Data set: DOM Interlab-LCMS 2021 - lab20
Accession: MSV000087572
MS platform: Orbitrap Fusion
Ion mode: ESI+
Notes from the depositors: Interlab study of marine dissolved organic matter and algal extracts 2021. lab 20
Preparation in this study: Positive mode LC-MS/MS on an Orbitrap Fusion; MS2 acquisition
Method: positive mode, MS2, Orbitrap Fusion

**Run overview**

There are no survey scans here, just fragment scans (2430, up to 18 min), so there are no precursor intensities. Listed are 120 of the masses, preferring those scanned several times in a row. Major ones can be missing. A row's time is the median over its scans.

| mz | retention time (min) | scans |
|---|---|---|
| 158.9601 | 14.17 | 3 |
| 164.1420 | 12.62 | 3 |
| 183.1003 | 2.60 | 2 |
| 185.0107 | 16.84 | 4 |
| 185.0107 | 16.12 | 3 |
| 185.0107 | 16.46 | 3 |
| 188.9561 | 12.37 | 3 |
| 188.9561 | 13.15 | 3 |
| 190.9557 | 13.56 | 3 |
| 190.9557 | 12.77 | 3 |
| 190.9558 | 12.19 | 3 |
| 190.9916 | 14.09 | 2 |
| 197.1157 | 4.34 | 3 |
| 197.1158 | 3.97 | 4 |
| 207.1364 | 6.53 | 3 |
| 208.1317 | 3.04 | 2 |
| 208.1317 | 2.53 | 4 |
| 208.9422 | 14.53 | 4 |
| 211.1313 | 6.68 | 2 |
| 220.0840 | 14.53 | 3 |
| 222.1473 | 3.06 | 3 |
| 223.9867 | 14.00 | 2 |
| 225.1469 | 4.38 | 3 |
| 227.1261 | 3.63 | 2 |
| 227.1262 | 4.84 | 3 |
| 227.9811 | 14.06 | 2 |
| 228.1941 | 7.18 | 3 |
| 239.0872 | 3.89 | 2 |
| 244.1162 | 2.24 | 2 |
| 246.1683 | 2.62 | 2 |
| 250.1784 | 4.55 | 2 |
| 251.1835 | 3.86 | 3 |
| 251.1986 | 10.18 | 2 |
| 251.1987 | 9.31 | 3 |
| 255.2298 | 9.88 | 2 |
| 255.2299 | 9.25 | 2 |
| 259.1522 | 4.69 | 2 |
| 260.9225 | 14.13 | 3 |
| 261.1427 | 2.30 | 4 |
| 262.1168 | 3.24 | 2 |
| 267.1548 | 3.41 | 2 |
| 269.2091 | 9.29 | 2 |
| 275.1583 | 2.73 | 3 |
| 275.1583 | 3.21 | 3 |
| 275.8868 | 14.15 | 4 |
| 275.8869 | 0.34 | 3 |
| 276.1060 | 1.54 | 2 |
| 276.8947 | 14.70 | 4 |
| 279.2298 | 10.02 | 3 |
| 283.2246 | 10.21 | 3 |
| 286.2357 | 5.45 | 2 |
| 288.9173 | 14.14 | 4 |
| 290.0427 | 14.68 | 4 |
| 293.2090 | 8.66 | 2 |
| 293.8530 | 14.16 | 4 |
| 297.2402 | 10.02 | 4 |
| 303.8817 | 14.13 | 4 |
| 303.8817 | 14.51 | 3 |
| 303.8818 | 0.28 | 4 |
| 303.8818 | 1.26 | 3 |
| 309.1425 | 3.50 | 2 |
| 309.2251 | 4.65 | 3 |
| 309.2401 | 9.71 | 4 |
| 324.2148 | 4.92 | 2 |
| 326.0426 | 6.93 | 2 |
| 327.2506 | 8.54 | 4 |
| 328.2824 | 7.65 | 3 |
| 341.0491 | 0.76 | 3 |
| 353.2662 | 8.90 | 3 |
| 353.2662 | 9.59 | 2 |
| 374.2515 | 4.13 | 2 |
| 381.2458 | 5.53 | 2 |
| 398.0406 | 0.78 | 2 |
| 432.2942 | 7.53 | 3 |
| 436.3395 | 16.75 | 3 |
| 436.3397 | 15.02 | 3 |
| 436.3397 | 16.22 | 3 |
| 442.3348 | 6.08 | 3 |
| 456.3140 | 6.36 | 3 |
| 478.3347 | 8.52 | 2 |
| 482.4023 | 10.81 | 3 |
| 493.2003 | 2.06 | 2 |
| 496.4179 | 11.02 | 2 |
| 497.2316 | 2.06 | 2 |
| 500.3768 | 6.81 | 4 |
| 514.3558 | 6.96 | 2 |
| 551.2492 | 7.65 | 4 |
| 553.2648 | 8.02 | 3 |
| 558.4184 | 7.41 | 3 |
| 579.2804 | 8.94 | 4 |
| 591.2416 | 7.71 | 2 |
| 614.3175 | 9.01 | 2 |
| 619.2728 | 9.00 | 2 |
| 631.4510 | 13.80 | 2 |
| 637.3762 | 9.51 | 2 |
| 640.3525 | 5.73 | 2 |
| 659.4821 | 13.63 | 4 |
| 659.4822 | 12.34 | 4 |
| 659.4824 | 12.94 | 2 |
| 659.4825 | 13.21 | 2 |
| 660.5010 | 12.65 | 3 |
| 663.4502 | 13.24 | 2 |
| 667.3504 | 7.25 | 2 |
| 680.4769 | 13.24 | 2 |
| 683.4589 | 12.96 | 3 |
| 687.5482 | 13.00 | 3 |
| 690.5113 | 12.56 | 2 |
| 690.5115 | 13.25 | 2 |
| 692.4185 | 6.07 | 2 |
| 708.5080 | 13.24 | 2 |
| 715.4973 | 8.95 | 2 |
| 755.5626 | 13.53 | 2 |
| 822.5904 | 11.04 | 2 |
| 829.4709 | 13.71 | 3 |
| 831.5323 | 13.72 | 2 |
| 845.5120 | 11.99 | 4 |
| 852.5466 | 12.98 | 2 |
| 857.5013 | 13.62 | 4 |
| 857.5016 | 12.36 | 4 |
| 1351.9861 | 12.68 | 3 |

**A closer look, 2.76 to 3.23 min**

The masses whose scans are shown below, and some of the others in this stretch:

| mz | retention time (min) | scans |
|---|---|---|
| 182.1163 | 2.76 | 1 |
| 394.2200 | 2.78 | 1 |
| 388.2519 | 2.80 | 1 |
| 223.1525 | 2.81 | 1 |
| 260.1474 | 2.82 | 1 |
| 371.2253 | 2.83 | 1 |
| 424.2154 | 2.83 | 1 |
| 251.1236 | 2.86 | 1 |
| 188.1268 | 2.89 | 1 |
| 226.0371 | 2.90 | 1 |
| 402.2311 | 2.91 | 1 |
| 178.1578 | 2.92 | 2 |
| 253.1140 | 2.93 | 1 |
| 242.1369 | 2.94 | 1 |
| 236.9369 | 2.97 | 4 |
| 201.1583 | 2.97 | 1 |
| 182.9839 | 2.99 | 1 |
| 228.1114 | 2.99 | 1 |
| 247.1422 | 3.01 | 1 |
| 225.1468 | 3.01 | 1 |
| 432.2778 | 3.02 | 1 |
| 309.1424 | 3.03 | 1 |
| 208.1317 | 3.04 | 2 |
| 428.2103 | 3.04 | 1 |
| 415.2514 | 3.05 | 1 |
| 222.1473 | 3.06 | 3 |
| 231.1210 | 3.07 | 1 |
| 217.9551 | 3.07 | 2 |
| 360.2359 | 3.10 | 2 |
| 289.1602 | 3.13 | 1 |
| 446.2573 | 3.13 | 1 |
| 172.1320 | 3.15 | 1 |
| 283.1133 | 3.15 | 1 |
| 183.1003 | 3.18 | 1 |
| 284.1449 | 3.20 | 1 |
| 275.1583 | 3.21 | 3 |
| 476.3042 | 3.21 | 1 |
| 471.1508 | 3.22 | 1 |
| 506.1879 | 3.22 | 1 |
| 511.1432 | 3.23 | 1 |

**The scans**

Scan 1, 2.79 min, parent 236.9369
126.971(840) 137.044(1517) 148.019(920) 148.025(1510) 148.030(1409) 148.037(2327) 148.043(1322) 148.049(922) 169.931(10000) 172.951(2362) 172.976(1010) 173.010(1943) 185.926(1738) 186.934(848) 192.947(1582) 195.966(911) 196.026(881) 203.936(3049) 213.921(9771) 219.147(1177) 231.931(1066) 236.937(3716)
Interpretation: Reads as inorganic or metal-containing ion. (p = 0.80)

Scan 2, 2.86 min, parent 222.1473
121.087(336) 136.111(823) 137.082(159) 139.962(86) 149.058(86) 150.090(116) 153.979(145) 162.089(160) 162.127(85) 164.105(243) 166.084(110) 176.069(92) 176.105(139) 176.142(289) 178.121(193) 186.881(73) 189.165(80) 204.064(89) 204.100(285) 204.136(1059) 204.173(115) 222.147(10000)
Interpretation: Assigned product ions: 204.136 C13H18NO+, 176.142 C12H18N+, 164.105 C10H14NO+, 136.111 C9H14N+. Composition C13H20NO2+; not identified further. (p = 0.94)

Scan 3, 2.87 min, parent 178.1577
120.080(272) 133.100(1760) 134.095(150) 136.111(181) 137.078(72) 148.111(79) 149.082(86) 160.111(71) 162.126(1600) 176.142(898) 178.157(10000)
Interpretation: Assigned ions: 162.126 C11H16N+, 133.100 C10H13+, 120.080 C8H10N+. Ion C12H20N+, likely [M+H]+ of C12H19N; structure open. (p = 0.98).
Chance of each structure for C12H19N [M+H]+: 2,6-Diisopropylaniline, CC(C)c1cccc(C(C)C)c1N: 0.31; other: 0.69

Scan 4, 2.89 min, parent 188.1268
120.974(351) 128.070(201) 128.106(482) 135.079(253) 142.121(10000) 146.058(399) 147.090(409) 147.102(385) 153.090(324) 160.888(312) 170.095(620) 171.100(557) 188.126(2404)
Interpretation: Fragments: 171.100 C9H15O3+, 142.121 C8H16NO+, 128.106 C7H14NO+. Ion C9H18NO3+, likely [M+H]+ of C9H17NO3; structure open. (p = 0.99)

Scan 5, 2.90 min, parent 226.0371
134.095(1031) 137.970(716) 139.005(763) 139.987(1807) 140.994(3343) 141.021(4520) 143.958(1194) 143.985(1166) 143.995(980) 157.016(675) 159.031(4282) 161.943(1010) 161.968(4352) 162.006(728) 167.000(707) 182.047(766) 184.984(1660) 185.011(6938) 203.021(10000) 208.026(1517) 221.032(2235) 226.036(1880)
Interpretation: Likely calcium adduct ion: CaC8H12NO4+. (p = 0.88)

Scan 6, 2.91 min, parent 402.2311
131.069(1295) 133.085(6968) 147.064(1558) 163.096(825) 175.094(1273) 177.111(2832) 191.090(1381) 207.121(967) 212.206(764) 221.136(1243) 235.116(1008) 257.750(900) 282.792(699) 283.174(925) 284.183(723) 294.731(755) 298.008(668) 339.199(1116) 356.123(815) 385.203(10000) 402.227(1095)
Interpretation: Mass differences fit NH3 to 385.203. Fragments with one fitting formula: 147.064 C6H11O4+, 133.085 C6H13O3+, 131.069 C6H11O3+. Tentative formulas, best first: C16H36NO10+ 0.47.

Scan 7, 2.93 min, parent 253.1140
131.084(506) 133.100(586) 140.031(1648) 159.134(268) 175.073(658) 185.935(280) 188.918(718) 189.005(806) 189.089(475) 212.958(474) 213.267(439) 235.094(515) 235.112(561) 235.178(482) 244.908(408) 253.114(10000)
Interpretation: No annotation.

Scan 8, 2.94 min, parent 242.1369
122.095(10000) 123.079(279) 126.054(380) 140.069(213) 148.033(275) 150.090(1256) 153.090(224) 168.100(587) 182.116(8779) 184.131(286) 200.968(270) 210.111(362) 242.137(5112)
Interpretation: Mass differences fit C2H4O2 to 182.116. Assigned ions: 182.116 C10H16NO2+, 168.100 C9H14NO2+, 150.090 C9H12NO+, 122.095 C8H12N+. [M+H]+ of C12H19NO4; best candidate, uncertain: C=C(C)C1CNC(C(=O)OC)C1CC(=O)OC. (p = 0.61).
Chance of each structure for C12H19NO4 [M+H]+: C=C(C)C1CNC(C(=O)OC)C1CC(=O)OC: 0.61; other: 0.39

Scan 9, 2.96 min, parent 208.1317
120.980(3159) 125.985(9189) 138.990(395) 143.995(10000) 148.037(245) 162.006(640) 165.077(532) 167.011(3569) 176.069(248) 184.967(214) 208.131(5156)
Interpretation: Tentative composition C12H18NO2+. This spectrum alone may not be enough to confirm it. Some main peaks are unassigned, so the spectrum may be mixed.

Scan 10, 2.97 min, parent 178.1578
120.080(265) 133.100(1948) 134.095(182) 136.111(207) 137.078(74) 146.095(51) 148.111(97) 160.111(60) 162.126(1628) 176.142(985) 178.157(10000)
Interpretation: Fragment formulas: 162.126 C11H16N+, 133.100 C10H13+. Ion C12H20N+, likely [M+H]+ of C12H19N; structure open. (p = 0.98).
Chance of each structure for C12H19N [M+H]+: 2,6-Diisopropylaniline, CC(C)c1cccc(C(C)C)c1N: 0.31; other: 0.69

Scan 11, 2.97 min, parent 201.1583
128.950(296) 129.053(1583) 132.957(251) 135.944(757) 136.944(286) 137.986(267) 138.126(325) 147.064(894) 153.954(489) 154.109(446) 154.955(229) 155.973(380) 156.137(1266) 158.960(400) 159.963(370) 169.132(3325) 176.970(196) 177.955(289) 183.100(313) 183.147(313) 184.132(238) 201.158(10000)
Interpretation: Mass differences fit CH4O to 169.132, CH3NO to 156.137. Fragment formulas: 169.132 C9H17N2O+, 156.137 C9H18NO+, 138.126 C9H16N+. Ion C10H21N2O2+, likely [M+H]+ of C10H20N2O2; structure open. (p = 0.86)

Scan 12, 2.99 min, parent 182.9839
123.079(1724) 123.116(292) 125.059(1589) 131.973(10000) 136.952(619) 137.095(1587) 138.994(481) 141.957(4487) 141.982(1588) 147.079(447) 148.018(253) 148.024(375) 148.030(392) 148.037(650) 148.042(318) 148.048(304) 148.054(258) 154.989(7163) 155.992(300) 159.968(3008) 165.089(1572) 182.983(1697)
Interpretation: Reads as inorganic or metal-containing ion. (p = 0.80)

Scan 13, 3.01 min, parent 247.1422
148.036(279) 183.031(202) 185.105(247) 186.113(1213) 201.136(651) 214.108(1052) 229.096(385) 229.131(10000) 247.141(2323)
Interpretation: Peaks explained: 229.131 C14H17N2O+, 201.136 C13H17N2+. Composition C14H19N2O2+; not identified further. (p = 1.00)

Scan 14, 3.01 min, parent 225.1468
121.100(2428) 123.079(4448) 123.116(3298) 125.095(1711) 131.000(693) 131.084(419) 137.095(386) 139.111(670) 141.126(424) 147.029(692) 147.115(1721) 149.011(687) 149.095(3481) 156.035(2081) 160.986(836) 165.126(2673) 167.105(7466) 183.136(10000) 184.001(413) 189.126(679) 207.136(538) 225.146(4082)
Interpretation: Fragments: 183.136 C11H19O2+, 167.105 C10H15O2+, 165.126 C11H17O+, 149.095 C10H13O+, 123.116 C9H15+, 123.079 C8H11O+. Composition C13H21O3+; not identified further. (p = 1.00)

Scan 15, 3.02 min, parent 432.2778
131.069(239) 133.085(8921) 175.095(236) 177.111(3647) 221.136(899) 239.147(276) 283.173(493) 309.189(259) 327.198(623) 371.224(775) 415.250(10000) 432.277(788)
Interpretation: Assigned ions: 415.250 C18H39O10+, 133.085 C6H13O3+. Best structure, with high confidence: Nonaethylene glycol, OCCOCCOCCOCCOCCOCCOCCOCCOCCO (C18H38O10, [M+NH4]+). (p = 0.91).
Chance of each structure for C18H38O10 [M+NH4]+: Nonaethylene glycol, OCCOCCOCCOCCOCCOCCOCCOCCOCCO: 0.91; other: 0.09

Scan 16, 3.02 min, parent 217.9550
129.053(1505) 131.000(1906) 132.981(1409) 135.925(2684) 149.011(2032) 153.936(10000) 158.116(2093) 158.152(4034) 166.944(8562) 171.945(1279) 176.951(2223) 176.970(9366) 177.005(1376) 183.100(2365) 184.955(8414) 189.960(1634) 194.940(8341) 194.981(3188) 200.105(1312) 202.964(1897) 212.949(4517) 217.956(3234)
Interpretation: Reads as inorganic or metal-containing ion. (p = 0.80)

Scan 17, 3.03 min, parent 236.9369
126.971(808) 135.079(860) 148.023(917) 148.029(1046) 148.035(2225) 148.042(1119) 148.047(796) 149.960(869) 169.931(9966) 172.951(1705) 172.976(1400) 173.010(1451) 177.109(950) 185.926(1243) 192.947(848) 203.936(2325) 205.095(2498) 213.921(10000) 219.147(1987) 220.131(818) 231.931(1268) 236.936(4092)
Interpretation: Reads as inorganic or metal-containing ion. A better scan would help confirm this. (p = 0.78)

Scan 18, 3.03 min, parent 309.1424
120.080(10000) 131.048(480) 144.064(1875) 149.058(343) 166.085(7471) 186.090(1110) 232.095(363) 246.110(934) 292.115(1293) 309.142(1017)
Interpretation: Fragments: 292.115 C15H18NO5+, 166.085 C9H12NO2+, 144.064 C6H10NO3+, 120.080 C8H10N+. Ion C15H21N2O5+, likely [M+H]+ of C15H20N2O5; structure open. (p = 0.99). Likely class: Carboxylic acids and derivatives.
Chance of each structure for C15H20N2O5 [M+H]+: COC(=O)C(N)CCC(=O)NC(Cc1ccccc1)C(=O)O (in silico): 0.16; other: 0.84

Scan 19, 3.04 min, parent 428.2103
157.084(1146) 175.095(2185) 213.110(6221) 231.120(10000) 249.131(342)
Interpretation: Peaks explained: 231.120 C11H19O5+, 213.110 C11H17O4+. Ion C17H34NO11+, likely [M+NH4]+ of C17H30O11; structure open. (p = 0.99)

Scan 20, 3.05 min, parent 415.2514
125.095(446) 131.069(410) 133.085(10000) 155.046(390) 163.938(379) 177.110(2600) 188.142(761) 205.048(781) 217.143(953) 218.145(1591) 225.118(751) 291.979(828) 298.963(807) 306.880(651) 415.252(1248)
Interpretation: Elutes with scan 15, and the two masses fit one molecule, C18H38O10, as [M+NH4]+ there and [M+H]+ here. [M+H]+ of C18H38O10, probably Nonaethylene glycol, OCCOCCOCCOCCOCCOCCOCCOCCOCCO. A better scan would help confirm this. (p = 0.78).
Chance of each structure for C18H38O10 [M+H]+: Nonaethylene glycol, OCCOCCOCCOCCOCCOCCOCCOCCOCCO: 0.78; other: 0.22

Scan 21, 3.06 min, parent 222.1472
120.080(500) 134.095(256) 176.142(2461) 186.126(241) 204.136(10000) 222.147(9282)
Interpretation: Assigned ions: 204.136 C13H18NO+, 176.142 C12H18N+. Composition C13H20NO2+; not identified further. (p = 1.00)

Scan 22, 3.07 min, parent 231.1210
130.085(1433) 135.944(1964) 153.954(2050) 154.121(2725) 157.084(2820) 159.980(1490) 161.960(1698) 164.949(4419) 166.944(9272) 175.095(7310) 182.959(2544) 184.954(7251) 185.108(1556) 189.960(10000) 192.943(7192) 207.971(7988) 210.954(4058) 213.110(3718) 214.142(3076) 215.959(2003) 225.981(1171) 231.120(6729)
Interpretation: Mass differences fit H2O to 213.110. Tentative composition C11H19O5+. Another ion of the same compound would help confirm this. Some main peaks are unassigned, so the spectrum may be mixed.

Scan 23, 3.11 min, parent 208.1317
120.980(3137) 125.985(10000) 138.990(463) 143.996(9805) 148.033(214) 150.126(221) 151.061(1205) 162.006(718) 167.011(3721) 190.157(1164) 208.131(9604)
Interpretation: Tentative composition C12H18NO2+. This spectrum alone may not be enough to confirm it. Some main peaks are unassigned, so the spectrum may be mixed.

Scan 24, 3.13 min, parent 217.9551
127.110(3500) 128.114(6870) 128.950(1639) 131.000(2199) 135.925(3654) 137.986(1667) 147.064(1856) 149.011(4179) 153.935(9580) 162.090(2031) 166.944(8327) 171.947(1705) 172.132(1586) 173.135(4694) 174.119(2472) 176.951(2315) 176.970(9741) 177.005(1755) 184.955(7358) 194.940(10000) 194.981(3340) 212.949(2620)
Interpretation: Reads as inorganic or metal-containing ion. (p = 0.80)

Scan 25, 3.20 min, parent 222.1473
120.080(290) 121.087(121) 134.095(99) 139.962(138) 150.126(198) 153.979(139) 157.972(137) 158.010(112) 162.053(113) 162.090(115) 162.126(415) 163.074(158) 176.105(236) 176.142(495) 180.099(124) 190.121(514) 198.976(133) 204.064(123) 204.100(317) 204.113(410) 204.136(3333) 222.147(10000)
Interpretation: Assigned product ions: 204.136 C13H18NO+, 190.121 C12H16NO+. Composition C13H20NO2+; not identified further. (p = 0.99)

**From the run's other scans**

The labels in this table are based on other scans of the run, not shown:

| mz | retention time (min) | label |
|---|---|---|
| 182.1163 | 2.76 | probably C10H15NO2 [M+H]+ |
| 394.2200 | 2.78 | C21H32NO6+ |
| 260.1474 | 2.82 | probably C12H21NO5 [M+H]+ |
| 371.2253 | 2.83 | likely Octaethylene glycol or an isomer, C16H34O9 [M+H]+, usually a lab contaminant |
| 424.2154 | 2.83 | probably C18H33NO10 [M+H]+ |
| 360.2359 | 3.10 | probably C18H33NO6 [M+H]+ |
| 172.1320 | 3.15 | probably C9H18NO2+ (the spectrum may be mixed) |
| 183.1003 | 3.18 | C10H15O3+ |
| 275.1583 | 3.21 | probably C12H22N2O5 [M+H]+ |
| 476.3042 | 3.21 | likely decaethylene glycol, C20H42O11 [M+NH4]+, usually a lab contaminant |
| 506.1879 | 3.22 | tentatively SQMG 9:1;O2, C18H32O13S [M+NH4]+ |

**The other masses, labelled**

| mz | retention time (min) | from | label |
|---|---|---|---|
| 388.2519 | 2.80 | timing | probably [M+NH4]+ of the molecule that gives 371.2253 (likely Octaethylene glycol or an isomer), usually a lab contaminant |
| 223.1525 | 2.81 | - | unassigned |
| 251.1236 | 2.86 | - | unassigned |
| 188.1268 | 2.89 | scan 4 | probably C9H17NO3 [M+H]+ |
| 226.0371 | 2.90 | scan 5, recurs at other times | probably a calcium adduct ion (perhaps background, or a peak's tail) |
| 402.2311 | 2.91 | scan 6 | unassigned |
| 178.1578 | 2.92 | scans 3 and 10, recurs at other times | probably C12H19N [M+H]+ (perhaps background, or a peak's tail) |
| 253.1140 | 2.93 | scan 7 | unassigned |
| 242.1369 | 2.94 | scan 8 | tentatively C=C(C)C1CNC(C(=O)OC)C1CC(=O)OC, C12H19NO4 [M+H]+ |
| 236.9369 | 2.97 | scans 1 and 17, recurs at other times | probably an inorganic or metal-containing ion (perhaps background, or a peak's tail) |
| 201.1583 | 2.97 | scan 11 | probably C10H20N2O2 [M+H]+ |
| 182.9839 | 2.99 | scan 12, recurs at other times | probably an inorganic or metal-containing ion (perhaps background, or a peak's tail) |
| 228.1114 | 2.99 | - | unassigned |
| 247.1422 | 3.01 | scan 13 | C14H19N2O2+ |
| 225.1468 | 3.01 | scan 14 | C13H21O3+ |
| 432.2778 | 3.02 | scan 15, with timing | probably [M+NH4]+ of the molecule that gives 415.2514 (likely Nonaethylene glycol), usually a lab contaminant |
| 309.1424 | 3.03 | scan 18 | probably C15H20N2O5 [M+H]+ |
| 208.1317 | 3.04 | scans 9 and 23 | tentatively C12H18NO2+ (the spectrum may be mixed) |
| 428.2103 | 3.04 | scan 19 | probably C17H30O11 [M+NH4]+ |
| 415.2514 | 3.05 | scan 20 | likely Nonaethylene glycol, C18H38O10 [M+H]+, usually a lab contaminant |
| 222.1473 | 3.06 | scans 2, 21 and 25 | C13H20NO2+ |
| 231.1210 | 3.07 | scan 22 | tentatively C11H19O5+ (the spectrum may be mixed) |
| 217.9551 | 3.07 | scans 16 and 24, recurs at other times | probably an inorganic or metal-containing ion (perhaps background, or a peak's tail) |
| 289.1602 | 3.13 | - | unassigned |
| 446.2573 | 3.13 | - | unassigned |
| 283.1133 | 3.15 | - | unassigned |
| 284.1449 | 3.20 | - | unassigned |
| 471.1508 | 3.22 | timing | probably [M+H-H2O]+ of the molecule that gives 506.1879 (tentatively SQMG 9:1;O2) |
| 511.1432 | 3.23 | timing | probably [M+Na]+ of the molecule that gives 506.1879 (tentatively SQMG 9:1;O2) |

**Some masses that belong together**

- At 2.83 min, 2 masses probably come from one molecule, likely Octaethylene glycol or an isomer (C16H34O9), usually a lab contaminant: 371.2253 [M+H]+ and 388.2519 [M+NH4]+.
- At 3.05 min, 2 masses probably come from one molecule, likely Nonaethylene glycol (C18H38O10), usually a lab contaminant: 415.2514 [M+H]+ and 432.2778 [M+NH4]+.
- At 3.22 min, 3 masses probably come from one molecule, tentatively SQMG 9:1;O2 (C18H32O13S): 506.1879 [M+NH4]+, 511.1432 [M+Na]+ and 471.1508 [M+H-H2O]+.